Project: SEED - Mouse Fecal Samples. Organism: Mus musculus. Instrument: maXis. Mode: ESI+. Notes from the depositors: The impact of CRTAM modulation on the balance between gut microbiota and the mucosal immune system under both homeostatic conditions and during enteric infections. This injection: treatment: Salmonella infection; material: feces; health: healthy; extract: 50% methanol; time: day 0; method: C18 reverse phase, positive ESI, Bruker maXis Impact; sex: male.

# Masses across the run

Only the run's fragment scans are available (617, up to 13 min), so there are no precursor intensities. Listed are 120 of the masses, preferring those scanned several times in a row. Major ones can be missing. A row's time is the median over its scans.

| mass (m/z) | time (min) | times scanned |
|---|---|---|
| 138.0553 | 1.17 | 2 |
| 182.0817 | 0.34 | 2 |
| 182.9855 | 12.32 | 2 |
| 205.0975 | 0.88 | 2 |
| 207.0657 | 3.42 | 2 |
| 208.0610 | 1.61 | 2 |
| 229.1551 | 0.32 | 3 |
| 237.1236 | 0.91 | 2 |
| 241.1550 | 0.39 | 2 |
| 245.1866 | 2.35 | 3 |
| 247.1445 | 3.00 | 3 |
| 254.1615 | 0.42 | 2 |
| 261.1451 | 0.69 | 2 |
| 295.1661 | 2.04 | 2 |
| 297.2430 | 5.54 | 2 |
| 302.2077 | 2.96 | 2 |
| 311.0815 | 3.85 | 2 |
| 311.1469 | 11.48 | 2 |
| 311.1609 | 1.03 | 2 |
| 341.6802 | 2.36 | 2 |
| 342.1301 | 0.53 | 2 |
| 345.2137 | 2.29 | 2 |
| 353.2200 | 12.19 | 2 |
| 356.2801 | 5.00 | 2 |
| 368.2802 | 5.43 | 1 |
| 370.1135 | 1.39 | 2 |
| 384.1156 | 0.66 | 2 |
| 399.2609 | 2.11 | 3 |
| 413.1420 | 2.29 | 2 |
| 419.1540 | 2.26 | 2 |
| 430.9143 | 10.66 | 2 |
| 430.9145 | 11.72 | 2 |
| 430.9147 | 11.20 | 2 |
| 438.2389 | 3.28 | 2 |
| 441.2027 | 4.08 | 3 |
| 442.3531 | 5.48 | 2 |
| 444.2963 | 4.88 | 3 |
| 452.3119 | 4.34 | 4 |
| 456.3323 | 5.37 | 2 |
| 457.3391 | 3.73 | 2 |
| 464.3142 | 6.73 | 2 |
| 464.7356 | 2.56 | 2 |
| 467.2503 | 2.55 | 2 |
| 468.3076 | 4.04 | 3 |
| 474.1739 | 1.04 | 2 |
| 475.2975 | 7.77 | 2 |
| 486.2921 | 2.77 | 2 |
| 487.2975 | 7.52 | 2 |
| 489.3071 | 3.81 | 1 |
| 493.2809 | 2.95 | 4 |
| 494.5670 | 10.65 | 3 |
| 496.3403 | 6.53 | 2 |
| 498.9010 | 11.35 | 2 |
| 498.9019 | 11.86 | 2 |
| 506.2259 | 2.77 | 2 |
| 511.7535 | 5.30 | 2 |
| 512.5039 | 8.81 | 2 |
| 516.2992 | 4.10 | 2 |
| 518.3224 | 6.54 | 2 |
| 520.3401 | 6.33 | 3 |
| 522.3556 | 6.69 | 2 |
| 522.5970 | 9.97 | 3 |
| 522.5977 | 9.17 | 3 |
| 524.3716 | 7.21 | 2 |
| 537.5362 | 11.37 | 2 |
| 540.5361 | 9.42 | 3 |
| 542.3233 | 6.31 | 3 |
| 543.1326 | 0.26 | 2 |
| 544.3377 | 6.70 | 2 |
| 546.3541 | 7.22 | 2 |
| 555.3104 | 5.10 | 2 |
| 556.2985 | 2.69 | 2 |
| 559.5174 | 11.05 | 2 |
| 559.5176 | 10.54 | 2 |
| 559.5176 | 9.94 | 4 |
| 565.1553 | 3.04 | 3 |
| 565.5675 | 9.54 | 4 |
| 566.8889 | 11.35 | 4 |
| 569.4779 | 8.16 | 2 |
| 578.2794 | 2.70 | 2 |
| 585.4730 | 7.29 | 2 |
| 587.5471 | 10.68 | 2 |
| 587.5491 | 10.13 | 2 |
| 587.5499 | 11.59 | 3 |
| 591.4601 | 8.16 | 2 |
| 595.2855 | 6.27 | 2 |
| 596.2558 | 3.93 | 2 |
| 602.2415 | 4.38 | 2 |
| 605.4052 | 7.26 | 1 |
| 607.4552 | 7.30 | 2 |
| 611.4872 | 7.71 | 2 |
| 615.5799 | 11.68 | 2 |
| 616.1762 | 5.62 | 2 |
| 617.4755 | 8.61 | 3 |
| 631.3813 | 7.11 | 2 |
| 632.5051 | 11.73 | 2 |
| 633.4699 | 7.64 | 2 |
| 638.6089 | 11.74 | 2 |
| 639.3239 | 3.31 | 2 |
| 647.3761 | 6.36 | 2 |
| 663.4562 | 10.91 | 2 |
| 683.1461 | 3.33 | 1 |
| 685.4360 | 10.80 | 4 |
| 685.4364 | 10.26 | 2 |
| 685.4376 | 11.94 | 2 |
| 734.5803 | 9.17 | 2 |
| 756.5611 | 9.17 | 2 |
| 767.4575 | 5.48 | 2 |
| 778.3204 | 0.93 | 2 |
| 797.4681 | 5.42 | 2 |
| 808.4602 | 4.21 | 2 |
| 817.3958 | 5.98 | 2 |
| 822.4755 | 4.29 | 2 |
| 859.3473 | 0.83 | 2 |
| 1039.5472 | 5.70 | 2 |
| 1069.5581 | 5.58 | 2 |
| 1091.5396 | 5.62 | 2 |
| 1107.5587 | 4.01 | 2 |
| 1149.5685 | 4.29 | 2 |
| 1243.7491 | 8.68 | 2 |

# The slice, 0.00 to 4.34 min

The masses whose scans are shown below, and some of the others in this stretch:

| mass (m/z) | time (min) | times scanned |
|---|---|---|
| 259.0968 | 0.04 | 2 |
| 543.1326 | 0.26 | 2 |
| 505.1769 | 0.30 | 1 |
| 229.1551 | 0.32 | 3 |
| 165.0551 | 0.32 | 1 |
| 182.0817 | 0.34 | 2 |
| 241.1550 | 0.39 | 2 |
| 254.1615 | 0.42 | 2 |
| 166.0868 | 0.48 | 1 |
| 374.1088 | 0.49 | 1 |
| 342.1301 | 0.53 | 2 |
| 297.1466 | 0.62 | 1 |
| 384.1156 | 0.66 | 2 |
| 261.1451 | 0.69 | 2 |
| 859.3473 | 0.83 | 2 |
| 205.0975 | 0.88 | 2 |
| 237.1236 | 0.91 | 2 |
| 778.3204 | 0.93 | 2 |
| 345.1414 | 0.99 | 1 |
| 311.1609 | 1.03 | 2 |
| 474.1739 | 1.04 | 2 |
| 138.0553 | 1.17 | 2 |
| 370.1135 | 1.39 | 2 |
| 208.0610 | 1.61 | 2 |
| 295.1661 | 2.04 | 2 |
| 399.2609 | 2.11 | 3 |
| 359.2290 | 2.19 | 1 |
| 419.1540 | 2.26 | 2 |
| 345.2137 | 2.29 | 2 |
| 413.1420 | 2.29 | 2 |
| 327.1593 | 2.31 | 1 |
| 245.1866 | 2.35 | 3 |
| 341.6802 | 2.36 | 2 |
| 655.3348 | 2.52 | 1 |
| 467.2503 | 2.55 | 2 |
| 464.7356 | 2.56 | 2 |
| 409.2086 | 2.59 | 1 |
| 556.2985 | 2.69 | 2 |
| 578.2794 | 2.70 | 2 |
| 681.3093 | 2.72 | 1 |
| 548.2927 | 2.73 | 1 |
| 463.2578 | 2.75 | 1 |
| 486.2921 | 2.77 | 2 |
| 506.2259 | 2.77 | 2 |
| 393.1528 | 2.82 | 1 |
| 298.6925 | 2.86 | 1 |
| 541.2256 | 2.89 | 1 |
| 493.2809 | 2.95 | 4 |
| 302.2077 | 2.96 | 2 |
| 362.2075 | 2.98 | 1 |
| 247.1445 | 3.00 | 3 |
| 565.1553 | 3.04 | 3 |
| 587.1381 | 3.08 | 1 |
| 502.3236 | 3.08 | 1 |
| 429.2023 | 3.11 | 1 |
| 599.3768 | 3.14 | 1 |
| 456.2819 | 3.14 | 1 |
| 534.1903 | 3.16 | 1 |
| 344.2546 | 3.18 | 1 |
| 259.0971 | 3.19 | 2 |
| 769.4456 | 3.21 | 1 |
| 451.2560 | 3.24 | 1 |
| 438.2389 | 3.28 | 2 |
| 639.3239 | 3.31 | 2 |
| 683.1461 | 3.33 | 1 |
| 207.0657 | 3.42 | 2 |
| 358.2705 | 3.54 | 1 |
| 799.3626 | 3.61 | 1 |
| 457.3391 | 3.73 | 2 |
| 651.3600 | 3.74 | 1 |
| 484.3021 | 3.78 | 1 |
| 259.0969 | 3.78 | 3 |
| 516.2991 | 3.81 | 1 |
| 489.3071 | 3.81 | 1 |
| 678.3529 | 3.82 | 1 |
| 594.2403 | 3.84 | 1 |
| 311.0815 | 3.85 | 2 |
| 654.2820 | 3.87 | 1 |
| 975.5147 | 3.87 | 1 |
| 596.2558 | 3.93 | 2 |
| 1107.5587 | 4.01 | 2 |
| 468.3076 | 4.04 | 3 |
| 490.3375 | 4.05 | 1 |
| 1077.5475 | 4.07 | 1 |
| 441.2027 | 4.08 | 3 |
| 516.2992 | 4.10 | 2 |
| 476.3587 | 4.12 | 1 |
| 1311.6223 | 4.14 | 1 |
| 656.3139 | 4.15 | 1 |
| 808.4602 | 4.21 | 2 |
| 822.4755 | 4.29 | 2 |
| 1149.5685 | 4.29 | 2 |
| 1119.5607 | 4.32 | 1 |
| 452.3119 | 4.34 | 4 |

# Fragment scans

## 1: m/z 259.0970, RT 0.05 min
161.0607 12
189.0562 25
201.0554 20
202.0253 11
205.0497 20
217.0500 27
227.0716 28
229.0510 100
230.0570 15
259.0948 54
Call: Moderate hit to Xanthoxyletin, COc1c2c(cc3oc(=O)ccc13)OC(C)(C)C=C2; C15H14O4 as [M+H]+. The formula is firmer than the structure.
Assigned peaks: 161.0607 C10H9O2+; 201.0554 C12H9O3+; 227.0716 C14H11O3+; 229.0510 C13H9O4+; 259.0948 C15H15O4+ precursor

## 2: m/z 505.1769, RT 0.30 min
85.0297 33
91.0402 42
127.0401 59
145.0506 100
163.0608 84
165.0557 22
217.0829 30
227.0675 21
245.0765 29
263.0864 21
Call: Composition C18H33O16+; not identified further. (p = 1.00).
Assigned peaks: 85.0297 C4H5O2+; 91.0402 C3H7O3+; 127.0401 C6H7O3+; 145.0506 C6H9O4+; 163.0608 C6H11O5+; 165.0557 C9H9O3+
Candidates for C18H32O16 [M+H]+, with the chance of each: 14% Melezitose, OCC1OC(OC2C(O)C(CO)OC2(CO)OC2OC(CO)C(O)C(O)C2O)C(O)C(O)C1O; 86% not listed

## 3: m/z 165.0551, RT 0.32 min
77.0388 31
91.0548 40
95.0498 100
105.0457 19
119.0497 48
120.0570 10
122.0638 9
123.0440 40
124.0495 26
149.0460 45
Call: Composition C9H9O3+; not identified further. (p = 1.00).
Assigned peaks: 77.0388 C6H5+; 91.0548 C7H7+; 95.0498 C6H7O+; 119.0497 C8H7O+; 120.0570 C8H8O+•; 123.0440 C7H7O2+

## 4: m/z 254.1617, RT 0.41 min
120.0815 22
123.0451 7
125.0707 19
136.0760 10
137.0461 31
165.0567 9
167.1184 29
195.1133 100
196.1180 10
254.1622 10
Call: Likely formula C11H19N5O2 ([M+H]+, ion C11H20N5O2+). (p = 0.91).
Assigned peaks: 120.0815 C8H10N+; 123.0451 C7H7O2+; 125.0707 C6H9N2O+; 136.0760 C8H10NO+; 137.0461 C5H5N4O+; 167.1184 C9H15N2O+; 195.1133 C10H15N2O2+; 254.1622 C11H20N5O2+ precursor
Candidates for C11H19N5O2 [M+H]+, with the chance of each: 51% Verpacamide A, NC(N)=NCCCC1NC(=O)C2CCCN2C1=O; 49% not listed

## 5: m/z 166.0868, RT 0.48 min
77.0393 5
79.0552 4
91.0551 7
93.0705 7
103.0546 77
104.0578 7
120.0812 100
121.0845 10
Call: [M+H]+, C9H11NO2, NC(Cc1ccccc1)C(=O)O, Phenylalanine [level 2].
Assigned peaks: 79.0552 C6H7+ (piece *c1ccccc1); 91.0551 C7H7+ benzyl/tropylium; 93.0705 C7H9+ (piece *Cc1ccccc1); 103.0546 C8H7+; 120.0812 C8H10N+ phenylalanine immonium

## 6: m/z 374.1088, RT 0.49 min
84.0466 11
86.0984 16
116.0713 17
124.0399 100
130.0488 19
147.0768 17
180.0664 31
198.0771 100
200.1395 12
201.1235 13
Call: Composition C15H20NO10+; not identified further. (p = 0.91).
Assigned peaks: 116.0713 C5H10NO2+; 124.0399 C6H6NO2+; 180.0664 C9H10NO3+; 198.0771 C9H12NO4+

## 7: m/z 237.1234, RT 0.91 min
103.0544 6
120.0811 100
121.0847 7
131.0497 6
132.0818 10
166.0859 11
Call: Likely formula C12H16N2O3 ([M+H]+, ion C12H17N2O3+). (p = 0.95).
Assigned peaks: 103.0544 C8H7+; 120.0811 C8H10N+; 131.0497 C9H7O+; 132.0818 C9H10N+; 166.0859 C9H12NO2+
Candidates for C12H16N2O3 [M+H]+, with the chance of each: 14% 2-(ethylcarbamoylamino)-3-phenylpropanoic acid, CCNC(=O)NC(Cc1ccccc1)C(=O)O; 11% Ala-phe, CC(N)C(=O)NC(Cc1ccccc1)C(=O)O; 5% beta-Ala-Phe, NCCC(=O)NC(Cc1ccccc1)C(=O)O; 70% not listed

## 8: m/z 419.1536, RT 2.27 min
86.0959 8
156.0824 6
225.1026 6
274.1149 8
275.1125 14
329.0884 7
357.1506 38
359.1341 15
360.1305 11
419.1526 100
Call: Precursor loses C2H4O2 to 359.1341. Tentative formulas, best first: C20H21F2N4O4+ 0.53. If right, neutral C20H20F2N4O4, [M+H]+. Assuming C20H21F2N4O4+: peaks explained: 274.1149 C15H14F2N3+, 225.1026 C14H13N2O+, 156.0824 C8H11FNO+, 86.0959 C5H12N+.

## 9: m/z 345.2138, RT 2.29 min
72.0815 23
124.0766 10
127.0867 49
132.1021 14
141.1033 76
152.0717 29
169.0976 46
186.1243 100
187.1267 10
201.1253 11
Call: Likely formula C15H28N4O5 ([M+H]+, ion C15H29N4O5+). (p = 0.96).
Assigned peaks: 72.0815 C4H10N+; 124.0766 C7H10NO+; 127.0867 C6H11N2O+; 132.1021 C6H14NO2+; 141.1033 C7H13N2O+; 152.0717 C8H10NO2+; 169.0976 C8H13N2O2+; 186.1243 C8H16N3O2+
Candidates for C15H28N4O5 [M+H]+, with the chance of each: 19% Asn-Val-Leu, CC(C)CC(NC(=O)C(NC(=O)C(N)CC(N)=O)C(C)C)C(=O)O; 5% Asn-Val-Ile, CCC(C)C(NC(=O)C(NC(=O)C(N)CC(N)=O)C(C)C)C(=O)O; 76% not listed

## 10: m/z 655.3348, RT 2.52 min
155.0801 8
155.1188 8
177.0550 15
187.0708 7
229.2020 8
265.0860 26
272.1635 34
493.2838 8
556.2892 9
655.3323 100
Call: Precursor loses C6H10O5 to 493.2838. By mass alone: 155.1188 C8H15N2O+.

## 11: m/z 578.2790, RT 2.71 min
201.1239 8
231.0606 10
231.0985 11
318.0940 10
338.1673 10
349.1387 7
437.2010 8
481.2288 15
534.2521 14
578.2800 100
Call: Likely formula C25H41N5O9 ([M+Na]+, ion C25H41N5NaO9+). This scan alone may not settle the call. (p = 0.85).
Assigned peaks: 201.1239 C9H17N2O3+; 231.0985 C9H15N2O5+; 318.0940 C11H16N3O8+; 349.1387 C15H22N2NaO6+; 437.2010 C18H30N4NaO7+; 578.2800 C25H41N5NaO9+ precursor

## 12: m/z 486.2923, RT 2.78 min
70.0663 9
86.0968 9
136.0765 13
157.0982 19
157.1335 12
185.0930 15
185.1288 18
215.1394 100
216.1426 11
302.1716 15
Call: Likely formula C22H39N5O7 ([M+H]+, ion C22H40N5O7+). (p = 0.85). Class: Polypeptides.
Assigned peaks: 70.0663 C4H8N+; 86.0968 C5H12N+; 136.0765 C8H10NO+; 157.0982 C7H13N2O2+; 157.1335 C8H17N2O+; 185.0930 C8H13N2O3+; 185.1288 C9H17N2O2+; 215.1394 C10H19N2O3+; 302.1716 C13H24N3O5+

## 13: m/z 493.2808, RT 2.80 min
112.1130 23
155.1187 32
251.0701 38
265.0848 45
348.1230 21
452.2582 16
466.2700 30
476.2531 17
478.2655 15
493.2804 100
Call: Tentative composition C28H37N4O4+. This scan alone may not settle the call. (p = 0.87).
Assigned peaks: 112.1130 C7H14N+; 155.1187 C8H15N2O+; 265.0848 C15H11N3O2+•; 452.2582 C26H34N3O4+; 466.2700 C27H36N3O4+; 493.2804 C28H37N4O4+ precursor

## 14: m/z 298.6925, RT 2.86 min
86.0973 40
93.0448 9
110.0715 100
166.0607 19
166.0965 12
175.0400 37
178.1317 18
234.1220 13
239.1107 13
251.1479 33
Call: By mass alone: 93.0448 C5H5N2+, 86.0973 C5H12N+. Commonly read as 86.0973 (leucine or isoleucine immonium), though other structures fit.

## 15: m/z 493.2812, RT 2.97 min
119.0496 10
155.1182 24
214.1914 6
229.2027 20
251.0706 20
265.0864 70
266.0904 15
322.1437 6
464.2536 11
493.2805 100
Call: [M+H]+ of C28H36N4O4; a weak lead is O=C1C2c3cc(ccc3OC2c2ccc(O)cc2)C2CC(O)=NCCCN1CCCCNCCCN2 or something close to it. (p = 0.51).
Assigned peaks: 119.0496 C8H7O+; 155.1182 C8H15N2O+; 214.1914 C11H24N3O+; 229.2027 C11H25N4O+; 251.0706 C16H11O3+; 265.0864 C17H13O3+; 464.2536 C27H34N3O4+; 493.2805 C28H37N4O4+ precursor
Candidates for C28H36N4O4 [M+H]+, with the chance of each: 35% O=C1C2c3cc(ccc3OC2c2ccc(O)cc2)C2CC(O)=NCCCN1CCCCNCCCN2; 12% O=C1CC2NCCCNCCCCN(CCCN1)C(=O)C=Cc1ccc(O)c(c1)Oc1ccc2cc1; 11% O=C1CC2NCCCNCCCCN(CCCN1)C(=O)C1c3c(cccc32)OC1c1ccc(O)cc1; 6% O=C1CC2NCCCCNCCCN(CCCN1)C(=O)C1c3cc2ccc3OC1c1ccc(O)cc1; 36% not listed

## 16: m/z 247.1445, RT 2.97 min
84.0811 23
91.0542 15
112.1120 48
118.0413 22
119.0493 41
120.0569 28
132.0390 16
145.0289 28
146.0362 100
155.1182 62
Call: Tentative formulas, best first: C14H19N2O2+ 0.77. Assuming C14H19N2O2+: fragment formulas: 155.1182 C8H15N2O+, 145.0289 C9H5O2+, 119.0493 C8H7O+, 112.1120 C7H14N+, 91.0542 C7H7+, 84.0811 C5H10N+.

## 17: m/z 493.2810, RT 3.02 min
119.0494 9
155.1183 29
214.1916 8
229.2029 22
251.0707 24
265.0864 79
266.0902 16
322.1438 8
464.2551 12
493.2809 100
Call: [M+H]+ of C28H36N4O4; a weak lead is O=C1C2c3cc(ccc3OC2c2ccc(O)cc2)C2CC(O)=NCCCN1CCCCNCCCN2 or something close to it. (p = 0.51).
Assigned peaks: 119.0494 C8H7O+; 155.1183 C8H15N2O+; 214.1916 C11H24N3O+; 229.2029 C11H25N4O+; 251.0707 C16H11O3+; 265.0864 C17H13O3+; 464.2551 C27H34N3O4+; 493.2809 C28H37N4O4+ precursor
Candidates for C28H36N4O4 [M+H]+, with the chance of each: 35% O=C1C2c3cc(ccc3OC2c2ccc(O)cc2)C2CC(O)=NCCCN1CCCCNCCCN2; 12% O=C1CC2NCCCNCCCCN(CCCN1)C(=O)C=Cc1ccc(O)c(c1)Oc1ccc2cc1; 11% O=C1CC2NCCCNCCCCN(CCCN1)C(=O)C1c3c(cccc32)OC1c1ccc(O)cc1; 6% O=C1CC2NCCCCNCCCN(CCCN1)C(=O)C1c3cc2ccc3OC1c1ccc(O)cc1; 36% not listed

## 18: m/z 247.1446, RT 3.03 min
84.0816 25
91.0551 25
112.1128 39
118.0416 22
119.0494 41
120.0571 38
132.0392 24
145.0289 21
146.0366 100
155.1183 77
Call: Tentative formulas, best first: C14H19N2O2+ 0.75. Assuming C14H19N2O2+: fragments: 155.1183 C8H15N2O+, 145.0289 C9H5O2+, 119.0494 C8H7O+, 112.1128 C7H14N+, 91.0551 C7H7+, 84.0816 C5H10N+.

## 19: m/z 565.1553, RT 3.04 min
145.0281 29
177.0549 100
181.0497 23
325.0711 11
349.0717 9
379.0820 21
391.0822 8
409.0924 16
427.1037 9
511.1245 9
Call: Likely formula C26H28O14 ([M+H]+, ion C26H29O14+). (p = 0.88).
Assigned peaks: 145.0281 C9H5O2+; 177.0549 C10H9O3+; 181.0497 C9H9O4+; 325.0711 C18H13O6+; 427.1037 C22H19O9+; 511.1245 C26H23O11+

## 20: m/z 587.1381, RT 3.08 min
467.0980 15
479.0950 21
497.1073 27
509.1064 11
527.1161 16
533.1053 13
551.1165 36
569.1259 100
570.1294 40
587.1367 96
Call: Comes out with scan 19, and the two masses fit one molecule, C26H28O14, as [M+H]+ there and [M+Na]+ here. [M+Na]+ of C26H28O14; best candidate, uncertain: Schaftoside, O=c1cc(-c2ccc(O)cc2)oc2c(C3OCC(O)C(O)C3O)c(O)c(C3OC(CO)C(O)C(O)C3O)c(O)c12. (p = 0.59). Class: Flavonoids.
Assigned peaks: 479.0950 C23H20NaO10+; 509.1064 C24H22NaO11+; 527.1161 C24H24NaO12+; 569.1259 C26H26NaO13+; 587.1367 C26H28NaO14+ precursor
Candidates for C26H28O14 [M+Na]+, with the chance of each: 59% Schaftoside, O=c1cc(-c2ccc(O)cc2)oc2c(C3OCC(O)C(O)C3O)c(O)c(C3OC(CO)C(O)C(O)C3O)c(O)c12; 11% Isoschaftoside, O=c1cc(-c2ccc(O)cc2)oc2c(C3OC(CO)C(O)C(O)C3O)c(O)c(C3OCC(O)C(O)C3O)c(O)c12; 3% COc1ccc(-c2cc(=O)c3c(O)c(C4OCC(O)C(O)C4O)c(O)c(C4OCC(O)C(O)C4O)c3o2)cc1O; 27% not listed

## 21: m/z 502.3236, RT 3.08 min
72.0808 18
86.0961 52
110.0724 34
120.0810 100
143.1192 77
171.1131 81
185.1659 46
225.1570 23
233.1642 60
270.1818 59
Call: Likely formula C23H43N5O7 ([M+H]+, ion C23H44N5O7+). (p = 0.90). Class: Carboxylic acids and derivatives. This scan alone may not settle the call.
Assigned peaks: 72.0808 C4H10N+; 86.0961 C5H12N+; 110.0724 C5H8N3+; 120.0810 C8H10N+; 143.1192 C7H15N2O+; 171.1131 C8H15N2O2+; 185.1659 C10H21N2O+; 225.1570 C7H21N4O4+; 270.1818 C13H24N3O3+

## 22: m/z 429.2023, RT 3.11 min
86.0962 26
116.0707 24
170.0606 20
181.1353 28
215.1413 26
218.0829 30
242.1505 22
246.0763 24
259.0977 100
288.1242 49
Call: Tentative composition C23H29N2O6+. This scan alone may not settle the call. (p = 0.76).
Assigned peaks: 86.0962 C5H12N+; 116.0707 C5H10NO2+; 170.0606 C11H8NO+; 218.0829 C12H12NO3+; 246.0763 C13H12NO4+; 259.0977 C15H15O4+; 288.1242 C16H18NO4+

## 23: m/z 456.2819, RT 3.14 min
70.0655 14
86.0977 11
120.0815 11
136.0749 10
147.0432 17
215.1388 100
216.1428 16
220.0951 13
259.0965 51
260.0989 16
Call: Tentative composition C21H38N5O6+. (p = 0.56).
Assigned peaks: 70.0655 C4H8N+; 86.0977 C5H12N+; 120.0815 C8H10N+; 136.0749 C6H8N4+•; 147.0432 C7H5N3O+•; 215.1388 C10H19N2O3+
Candidates for C21H37N5O6 [M+H]+, with the chance of each: 23% Gln-Leu-Val-Pro, CC(C)CC(NC(=O)C(N)CCC(N)=O)C(=O)NC(C(=O)N1CCCC1C(=O)O)C(C)C; 77% not listed

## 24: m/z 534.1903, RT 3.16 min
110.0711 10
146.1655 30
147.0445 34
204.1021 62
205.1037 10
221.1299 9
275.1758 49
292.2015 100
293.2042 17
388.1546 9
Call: Likely formula C25H31N3O8S ([M+H]+, ion C25H32N3O8S+). (p = 0.89).
Assigned peaks: 110.0711 C5H8N3+; 146.1655 C7H20N3+; 147.0445 C9H7O2+; 204.1021 C12H14NO2+; 221.1299 C12H17N2O2+; 275.1758 C16H23N2O2+; 292.2015 C16H26N3O2+
Candidates for C25H31N3O8S [M+H]+, with the chance of each: 12% O=C(C=Cc1ccc(O)cc1)NCCCCNCCCNC(=O)C=Cc1ccc(O)c(OS(=O)(=O)O)c1 (in silico); 5% O=C(C=Cc1ccc(O)cc1)NCCCCNCCCNC(=O)C=Cc1ccc(OS(=O)(=O)O)c(O)c1 (in silico); 83% not listed

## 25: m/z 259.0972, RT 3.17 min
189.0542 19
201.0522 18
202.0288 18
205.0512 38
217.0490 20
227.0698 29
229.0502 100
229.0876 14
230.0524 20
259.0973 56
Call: Precursor loses CH2O to 229.0876. Tentative formulas, best first: C15H15O4+ 0.92. If right, neutral C15H14O4, [M+H]+. Assuming C15H15O4+: fragments: 229.0876 C14H13O3+, 229.0502 C13H9O4+, 205.0512 C11H9O4+. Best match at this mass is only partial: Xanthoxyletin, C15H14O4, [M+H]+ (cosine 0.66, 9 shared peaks).

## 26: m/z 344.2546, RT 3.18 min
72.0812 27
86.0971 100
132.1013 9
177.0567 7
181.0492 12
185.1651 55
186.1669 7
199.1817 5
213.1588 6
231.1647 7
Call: Likely formula C17H33N3O4 ([M+H]+, ion C17H34N3O4+). (p = 0.96).
Assigned peaks: 72.0812 C4H10N+; 86.0971 C5H12N+; 185.1651 C10H21N2O+; 199.1817 C11H23N2O+
Candidates for C17H33N3O4 [M+H]+, with the chance of each: 6% Val-Ile-Ile, CCC(C)C(NC(=O)C(NC(=O)C(N)C(C)C)C(C)CC)C(=O)O; 4% Val-Ile-Leu, CCC(C)C(NC(=O)C(N)C(C)C)C(=O)NC(CC(C)C)C(=O)O; 3% Val-Leu-Ile, CCC(C)C(NC(=O)C(CC(C)C)NC(=O)C(N)C(C)C)C(=O)O; 87% not listed

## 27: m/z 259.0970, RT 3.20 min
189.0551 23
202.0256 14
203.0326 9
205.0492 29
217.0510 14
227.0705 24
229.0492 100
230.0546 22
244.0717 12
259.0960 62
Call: Likely formula C15H14O4 ([M+H]+, ion C15H15O4+). (p = 0.88).
Assigned peaks: 189.0551 C11H9O3+; 205.0492 C11H9O4+; 217.0510 C12H9O4+; 227.0705 C14H11O3+; 229.0492 C13H9O4+; 259.0960 C15H15O4+ precursor
Candidates for C15H14O4 [M+H]+, with the chance of each: 24% Xanthoxyletin, COc1c2c(cc3oc(=O)ccc13)OC(C)(C)C=C2; 7% 5-Methoxyseselin, COc1cc2c(c3oc(=O)ccc13)C=CC(C)(C)O2; 69% not listed

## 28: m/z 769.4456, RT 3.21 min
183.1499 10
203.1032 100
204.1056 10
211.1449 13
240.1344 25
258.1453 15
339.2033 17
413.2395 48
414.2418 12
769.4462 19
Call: Tentative composition C35H61N8O11+. (p = 0.69).
Assigned peaks: 183.1499 C10H19N2O+; 203.1032 C8H15N2O4+; 211.1449 C11H19N2O2+; 240.1344 C11H18N3O3+; 258.1453 C11H20N3O4+; 769.4462 C35H61N8O11+ precursor

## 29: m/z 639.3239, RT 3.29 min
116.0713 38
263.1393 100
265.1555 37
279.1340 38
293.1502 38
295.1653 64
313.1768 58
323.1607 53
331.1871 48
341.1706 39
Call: Tentative composition C30H47N4O11+. (p = 0.64).
Assigned peaks: 116.0713 C5H10NO2+; 263.1393 C14H19N2O3+; 265.1555 C14H21N2O3+; 279.1340 C14H19N2O4+; 293.1502 C15H21N2O4+; 295.1653 C15H23N2O4+; 313.1768 C15H25N2O5+; 323.1607 C16H23N2O5+; 331.1871 C15H27N2O6+; 341.1706 C16H25N2O6+
Candidates for C30H46N4O11 [M+H]+, with the chance of each: 14% CC(C)CC(NC(=O)C(NCC(=O)C(O)C(O)C(O)CO)C(C)O)C(=O)NC(Cc1ccccc1)C(=O)N1CCCC1C(=O)O (in silico); 86% not listed

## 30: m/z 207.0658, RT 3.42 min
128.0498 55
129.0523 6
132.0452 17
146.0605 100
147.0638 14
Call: Probably not a sample metabolite as such: calcium adduct ion, CaC5H15N2O4+. (p = 0.69)

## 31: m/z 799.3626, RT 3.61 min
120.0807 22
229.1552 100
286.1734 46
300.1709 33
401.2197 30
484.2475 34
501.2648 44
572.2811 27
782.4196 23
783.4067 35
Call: By mass alone: 120.0807 C8H10N+. Commonly read as 120.0807 (phenylalanine immonium), though other structures fit.

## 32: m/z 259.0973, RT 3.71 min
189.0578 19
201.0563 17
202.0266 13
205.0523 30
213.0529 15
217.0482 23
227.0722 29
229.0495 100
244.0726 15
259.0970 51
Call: Likely formula C15H14O4 ([M+H]+, ion C15H15O4+). This scan alone may not settle the call. (p = 0.78).
Assigned peaks: 201.0563 C12H9O3+; 202.0266 C11H6O4+•; 227.0722 C14H11O3+; 229.0495 C13H9O4+; 244.0726 C14H12O4+•; 259.0970 C15H15O4+ precursor
Candidates for C15H14O4 [M+H]+, with the chance of each: 11% Apigeniflavan, Oc1ccc(C2CCc3c(O)cc(O)cc3O2)cc1; 9% 5'-Hydroxyequol, Oc1ccc(C2COc3cc(O)cc(O)c3C2)cc1; 80% not listed

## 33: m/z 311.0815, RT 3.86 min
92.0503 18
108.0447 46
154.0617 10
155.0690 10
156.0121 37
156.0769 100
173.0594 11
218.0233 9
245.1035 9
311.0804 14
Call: [M+H]+ of C12H14N4O4S, probably Sulfadimethoxine, COc1cc(NS(=O)(=O)c2ccc(N)cc2)nc(OC)n1. (p = 0.79).
Assigned peaks: 92.0503 C6H6N+ (piece *c1ccc(N)cc1); 108.0447 C6H6NO+; 154.0617 C6H8N3O2+ (piece *Nc1cc(OC)nc(OC)n1); 156.0121 C6H6NO2S+ (piece *S(=O)(=O)c1ccc(N)cc1); 156.0769 C6H10N3O2+ (piece *Nc1cc(OC)nc(OC)n1); 218.0233 C6H8N3O4S+ (piece *S(=O)(=O)Nc1cc(OC)nc(OC)n1); 245.1035 C12H13N4O2+; 311.0804 C12H15N4O4S+ precursor
Candidates for C12H14N4O4S [M+H]+, with the chance of each: 79% Sulfadimethoxine, COc1cc(NS(=O)(=O)c2ccc(N)cc2)nc(OC)n1; 9% sulphamoprine, COc1cc(OC)nc(NS(=O)(=O)c2ccc(N)cc2)n1; 5% Sulfadoxine, COc1ncnc(NS(=O)(=O)c2ccc(N)cc2)c1OC; 7% not listed

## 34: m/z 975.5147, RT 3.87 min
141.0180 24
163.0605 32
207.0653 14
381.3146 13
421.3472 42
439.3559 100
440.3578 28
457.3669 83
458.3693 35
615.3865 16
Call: Likely formula C48H78O20 ([M+H]+, ion C48H79O20+). (p = 0.92).
Assigned peaks: 141.0180 C6H5O4+; 163.0605 C6H11O5+; 207.0653 C11H11O4+; 381.3146 C27H41O+; 421.3472 C30H45O+; 457.3669 C30H49O3+

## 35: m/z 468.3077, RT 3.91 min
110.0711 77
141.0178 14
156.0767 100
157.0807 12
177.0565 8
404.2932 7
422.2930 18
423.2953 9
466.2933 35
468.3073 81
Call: Tentative composition C24H42N3O6+. (p = 0.66).
Assigned peaks: 110.0711 C5H8N3+; 156.0767 C6H10N3O2+; 404.2932 C23H38N3O3+; 468.3073 C24H42N3O6+ precursor

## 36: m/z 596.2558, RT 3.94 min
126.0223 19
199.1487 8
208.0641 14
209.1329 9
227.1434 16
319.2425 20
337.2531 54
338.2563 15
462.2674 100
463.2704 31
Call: [M+H]+ of C26H45NO10S2; a weak lead is 3-Sulfocholyltaurine, CC(CCC(=O)NCCS(=O)(=O)O)C1CCC2C3C(O)CC4CC(OS(=O)(=O)O)CCC4(C)C3CC(O)C12C or something close to it. (p = 0.53).
Assigned peaks: 126.0223 C2H8NO3S+; 199.1487 C15H19+; 208.0641 C7H14NO4S+; 209.1329 C16H17+; 227.1434 C16H19O+; 319.2425 C24H31+; 337.2531 C24H33O+
Candidates for C26H45NO10S2 [M+H]+, with the chance of each: 40% 3-Sulfocholyltaurine, CC(CCC(=O)NCCS(=O)(=O)O)C1CCC2C3C(O)CC4CC(OS(=O)(=O)O)CCC4(C)C3CC(O)C12C; 13% CC(CCC(=O)NCCS(=O)(=O)O)C1CCC2C3C(OS(=O)(=O)O)CC4CC(O)CCC4(C)C3CC(O)C12C; 6% CC(CCC(=O)NCCS(=O)(=O)O)C1CCC2C3C(OS(=O)(=O)O)C(O)C4CC(O)CCC4(C)C3CCC12C; 41% not listed

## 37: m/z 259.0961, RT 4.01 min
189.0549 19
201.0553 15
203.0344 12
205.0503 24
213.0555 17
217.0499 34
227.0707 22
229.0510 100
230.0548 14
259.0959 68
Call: Likely formula C15H14O4 ([M+H]+, ion C15H15O4+). (p = 0.90).
Assigned peaks: 189.0549 C11H9O3+; 201.0553 C12H9O3+; 203.0344 C11H7O4+; 205.0503 C11H9O4+; 213.0555 C13H9O3+; 217.0499 C12H9O4+; 227.0707 C14H11O3+; 229.0510 C13H9O4+; 259.0959 C15H15O4+ precursor
Candidates for C15H14O4 [M+H]+, with the chance of each: 24% Xanthoxyletin, COc1c2c(cc3oc(=O)ccc13)OC(C)(C)C=C2; 7% 5-Methoxyseselin, COc1cc2c(c3oc(=O)ccc13)C=CC(C)(C)O2; 69% not listed

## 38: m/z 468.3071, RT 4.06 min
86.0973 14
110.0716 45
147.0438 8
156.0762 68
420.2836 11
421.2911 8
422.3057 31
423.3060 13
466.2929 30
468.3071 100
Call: Tentative composition C24H42N3O6+.

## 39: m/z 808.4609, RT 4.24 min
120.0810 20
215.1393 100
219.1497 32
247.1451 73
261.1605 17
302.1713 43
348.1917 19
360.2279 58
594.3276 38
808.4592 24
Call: By mass alone: 120.0810 C8H10N+. Commonly read as 120.0810 (phenylalanine immonium), though other structures fit.

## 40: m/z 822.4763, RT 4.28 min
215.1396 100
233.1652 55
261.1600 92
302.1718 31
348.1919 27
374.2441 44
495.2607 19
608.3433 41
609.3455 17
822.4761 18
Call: Not annotated.

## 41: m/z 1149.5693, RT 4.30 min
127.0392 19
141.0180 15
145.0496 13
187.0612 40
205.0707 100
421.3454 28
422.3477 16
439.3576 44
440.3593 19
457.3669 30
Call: [M+H]+ of C55H88O25; a weak lead is CC(=O)OC1C(OC2OC(C)C(O)C(O)C2O)C(C)(C)CC2C3=CCC4C5(C)CCC(OC6OC(C(=O)O)C(O)C(OC7OC(CO)C(O)C7O)C6OC6OC(CO)C(O)C(O)C6O)C(C)(C)C5CCC4(C)C3(C)CC(O)C21CO or something close to it. (p = 0.51).
Assigned peaks: 127.0392 C6H7O3+; 141.0180 C6H5O4+; 145.0496 C6H9O4+; 187.0612 C8H11O5+; 205.0707 C8H13O6+; 439.3576 C30H47O2+; 457.3669 C30H49O3+

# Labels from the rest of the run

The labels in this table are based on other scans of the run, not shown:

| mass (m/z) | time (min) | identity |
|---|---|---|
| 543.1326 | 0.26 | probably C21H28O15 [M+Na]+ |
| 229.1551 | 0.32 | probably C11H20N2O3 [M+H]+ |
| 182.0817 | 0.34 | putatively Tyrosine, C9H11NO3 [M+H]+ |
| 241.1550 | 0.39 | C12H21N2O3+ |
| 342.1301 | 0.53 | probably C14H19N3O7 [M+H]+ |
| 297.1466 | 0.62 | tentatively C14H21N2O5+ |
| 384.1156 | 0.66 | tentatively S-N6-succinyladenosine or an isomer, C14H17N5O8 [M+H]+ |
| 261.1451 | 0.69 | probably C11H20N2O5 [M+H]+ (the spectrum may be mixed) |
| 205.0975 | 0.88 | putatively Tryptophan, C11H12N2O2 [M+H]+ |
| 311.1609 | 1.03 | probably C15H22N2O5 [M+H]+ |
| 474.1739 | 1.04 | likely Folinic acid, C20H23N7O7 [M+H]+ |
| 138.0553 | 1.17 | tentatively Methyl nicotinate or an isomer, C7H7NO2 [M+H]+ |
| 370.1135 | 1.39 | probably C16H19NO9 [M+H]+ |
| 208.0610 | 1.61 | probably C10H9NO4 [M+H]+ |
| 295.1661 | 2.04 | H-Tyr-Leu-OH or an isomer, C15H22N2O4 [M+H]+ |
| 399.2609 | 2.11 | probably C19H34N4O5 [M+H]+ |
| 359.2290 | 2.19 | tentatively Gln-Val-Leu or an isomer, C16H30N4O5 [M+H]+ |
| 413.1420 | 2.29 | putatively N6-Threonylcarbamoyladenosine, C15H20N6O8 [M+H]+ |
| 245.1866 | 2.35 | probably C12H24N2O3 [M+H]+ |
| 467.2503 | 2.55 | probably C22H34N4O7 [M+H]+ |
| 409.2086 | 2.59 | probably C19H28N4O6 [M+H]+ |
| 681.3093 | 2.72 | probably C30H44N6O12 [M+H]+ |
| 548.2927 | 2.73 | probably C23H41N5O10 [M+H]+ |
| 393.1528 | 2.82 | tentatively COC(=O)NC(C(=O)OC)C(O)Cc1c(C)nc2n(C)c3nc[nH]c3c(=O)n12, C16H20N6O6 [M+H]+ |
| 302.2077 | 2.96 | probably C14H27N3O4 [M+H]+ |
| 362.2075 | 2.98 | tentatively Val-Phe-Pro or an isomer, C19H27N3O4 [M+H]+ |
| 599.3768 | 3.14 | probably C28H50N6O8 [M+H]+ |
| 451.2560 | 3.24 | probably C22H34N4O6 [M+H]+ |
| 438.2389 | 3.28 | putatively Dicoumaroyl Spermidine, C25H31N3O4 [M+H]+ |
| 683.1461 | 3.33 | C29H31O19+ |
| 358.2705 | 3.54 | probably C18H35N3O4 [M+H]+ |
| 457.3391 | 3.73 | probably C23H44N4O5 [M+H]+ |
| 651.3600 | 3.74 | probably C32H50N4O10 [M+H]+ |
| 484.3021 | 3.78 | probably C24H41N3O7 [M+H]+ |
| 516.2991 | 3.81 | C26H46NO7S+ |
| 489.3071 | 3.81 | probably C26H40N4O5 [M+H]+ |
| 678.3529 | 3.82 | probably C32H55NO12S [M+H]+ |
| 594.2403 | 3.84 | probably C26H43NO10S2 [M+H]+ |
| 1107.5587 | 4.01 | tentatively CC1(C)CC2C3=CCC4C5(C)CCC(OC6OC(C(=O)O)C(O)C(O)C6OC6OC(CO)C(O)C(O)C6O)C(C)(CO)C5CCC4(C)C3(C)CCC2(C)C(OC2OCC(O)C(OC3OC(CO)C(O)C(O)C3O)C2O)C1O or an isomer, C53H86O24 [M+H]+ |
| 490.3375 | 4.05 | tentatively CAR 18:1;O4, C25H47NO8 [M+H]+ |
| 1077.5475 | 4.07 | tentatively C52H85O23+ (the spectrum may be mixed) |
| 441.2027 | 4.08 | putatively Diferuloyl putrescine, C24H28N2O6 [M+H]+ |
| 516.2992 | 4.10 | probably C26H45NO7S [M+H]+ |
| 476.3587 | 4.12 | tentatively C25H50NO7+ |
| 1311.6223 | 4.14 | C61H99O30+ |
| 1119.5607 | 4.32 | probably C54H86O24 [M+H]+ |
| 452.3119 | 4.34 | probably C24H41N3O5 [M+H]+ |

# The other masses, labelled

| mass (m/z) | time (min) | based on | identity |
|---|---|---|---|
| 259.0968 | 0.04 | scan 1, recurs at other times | tentatively Xanthoxyletin or an isomer, C15H14O4 [M+H]+ (perhaps background, or a peak's tail) |
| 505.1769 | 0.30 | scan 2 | C18H33O16+ |
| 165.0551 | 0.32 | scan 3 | C9H9O3+ |
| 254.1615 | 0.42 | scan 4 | probably C11H19N5O2 [M+H]+ |
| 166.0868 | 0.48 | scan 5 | putatively Phenylalanine, C9H11NO2 [M+H]+ |
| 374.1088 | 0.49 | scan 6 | C15H20NO10+ |
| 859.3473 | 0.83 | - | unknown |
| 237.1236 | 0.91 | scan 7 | probably C12H16N2O3 [M+H]+ |
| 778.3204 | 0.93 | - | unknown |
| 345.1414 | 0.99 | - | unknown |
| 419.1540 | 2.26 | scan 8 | unknown |
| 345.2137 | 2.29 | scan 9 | probably C15H28N4O5 [M+H]+ |
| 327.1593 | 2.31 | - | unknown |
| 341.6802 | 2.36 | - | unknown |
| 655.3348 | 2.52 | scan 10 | unknown |
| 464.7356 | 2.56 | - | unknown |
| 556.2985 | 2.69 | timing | probably [M+H]+ of the molecule that gives 578.2794 (C25H41N5O9) |
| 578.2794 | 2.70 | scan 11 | probably C25H41N5O9 [M+Na]+ |
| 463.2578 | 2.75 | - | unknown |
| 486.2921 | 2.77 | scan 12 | probably C22H39N5O7 [M+H]+ |
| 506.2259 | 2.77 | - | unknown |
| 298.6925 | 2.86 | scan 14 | unknown |
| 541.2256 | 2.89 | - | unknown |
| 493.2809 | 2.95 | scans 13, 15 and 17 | tentatively O=C1C2c3cc(ccc3OC2c2ccc(O)cc2)C2CC(O)=NCCCN1CCCCNCCCN2 or an isomer, C28H36N4O4 [M+H]+ |
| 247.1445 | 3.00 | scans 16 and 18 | unknown |
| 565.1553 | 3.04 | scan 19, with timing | probably [M+H]+ of the molecule that gives 587.1381 (tentatively Schaftoside) |
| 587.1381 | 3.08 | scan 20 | tentatively Schaftoside, C26H28O14 [M+Na]+ |
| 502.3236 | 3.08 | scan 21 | probably C23H43N5O7 [M+H]+ |
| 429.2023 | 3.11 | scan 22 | tentatively C23H29N2O6+ |
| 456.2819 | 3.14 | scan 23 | tentatively C21H38N5O6+ |
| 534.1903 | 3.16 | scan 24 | probably C25H31N3O8S [M+H]+ |
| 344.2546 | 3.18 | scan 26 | probably C17H33N3O4 [M+H]+ |
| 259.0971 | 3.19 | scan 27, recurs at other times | probably C15H14O4 [M+H]+ (perhaps background, or a peak's tail) |
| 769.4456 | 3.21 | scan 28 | tentatively C35H61N8O11+ |
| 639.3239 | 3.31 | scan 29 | tentatively C30H47N4O11+ |
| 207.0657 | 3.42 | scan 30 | probably a calcium adduct ion |
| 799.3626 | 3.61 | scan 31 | unknown |
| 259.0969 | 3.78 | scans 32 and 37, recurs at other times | probably C15H14O4 [M+H]+ (perhaps background, or a peak's tail) |
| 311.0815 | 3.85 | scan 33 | likely Sulfadimethoxine, C12H14N4O4S [M+H]+, often an added standard |
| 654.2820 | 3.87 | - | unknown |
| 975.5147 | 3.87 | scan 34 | probably C48H78O20 [M+H]+ |
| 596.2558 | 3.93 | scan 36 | tentatively 3-Sulfocholyltaurine or an isomer, C26H45NO10S2 [M+H]+ |
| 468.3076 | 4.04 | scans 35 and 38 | tentatively C24H42N3O6+ |
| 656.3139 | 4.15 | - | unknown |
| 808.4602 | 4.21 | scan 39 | unknown |
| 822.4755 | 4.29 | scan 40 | unknown |
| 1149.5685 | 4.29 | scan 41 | tentatively CC(=O)OC1C(OC2OC(C)C(O)C(O)C2O)C(C)(C)CC2C3=CCC4C5(C)CCC(OC6OC(C(=O)O)C(O)C(OC7OC(CO)C(O)C7O)C6OC6OC(CO)C(O)C(O)C6O)C(C)(C)C5CCC4(C)C3(C)CC(O)C21CO or an isomer, C55H88O25 [M+H]+ |

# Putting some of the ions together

- At 2.70 min, 2 masses probably come from one molecule, C25H41N5O9: 578.2794 [M+Na]+ and 556.2985 [M+H]+.
- At 3.08 min, 2 masses probably come from one molecule, tentatively Schaftoside (C26H28O14): 587.1381 [M+Na]+ and 565.1553 [M+H]+.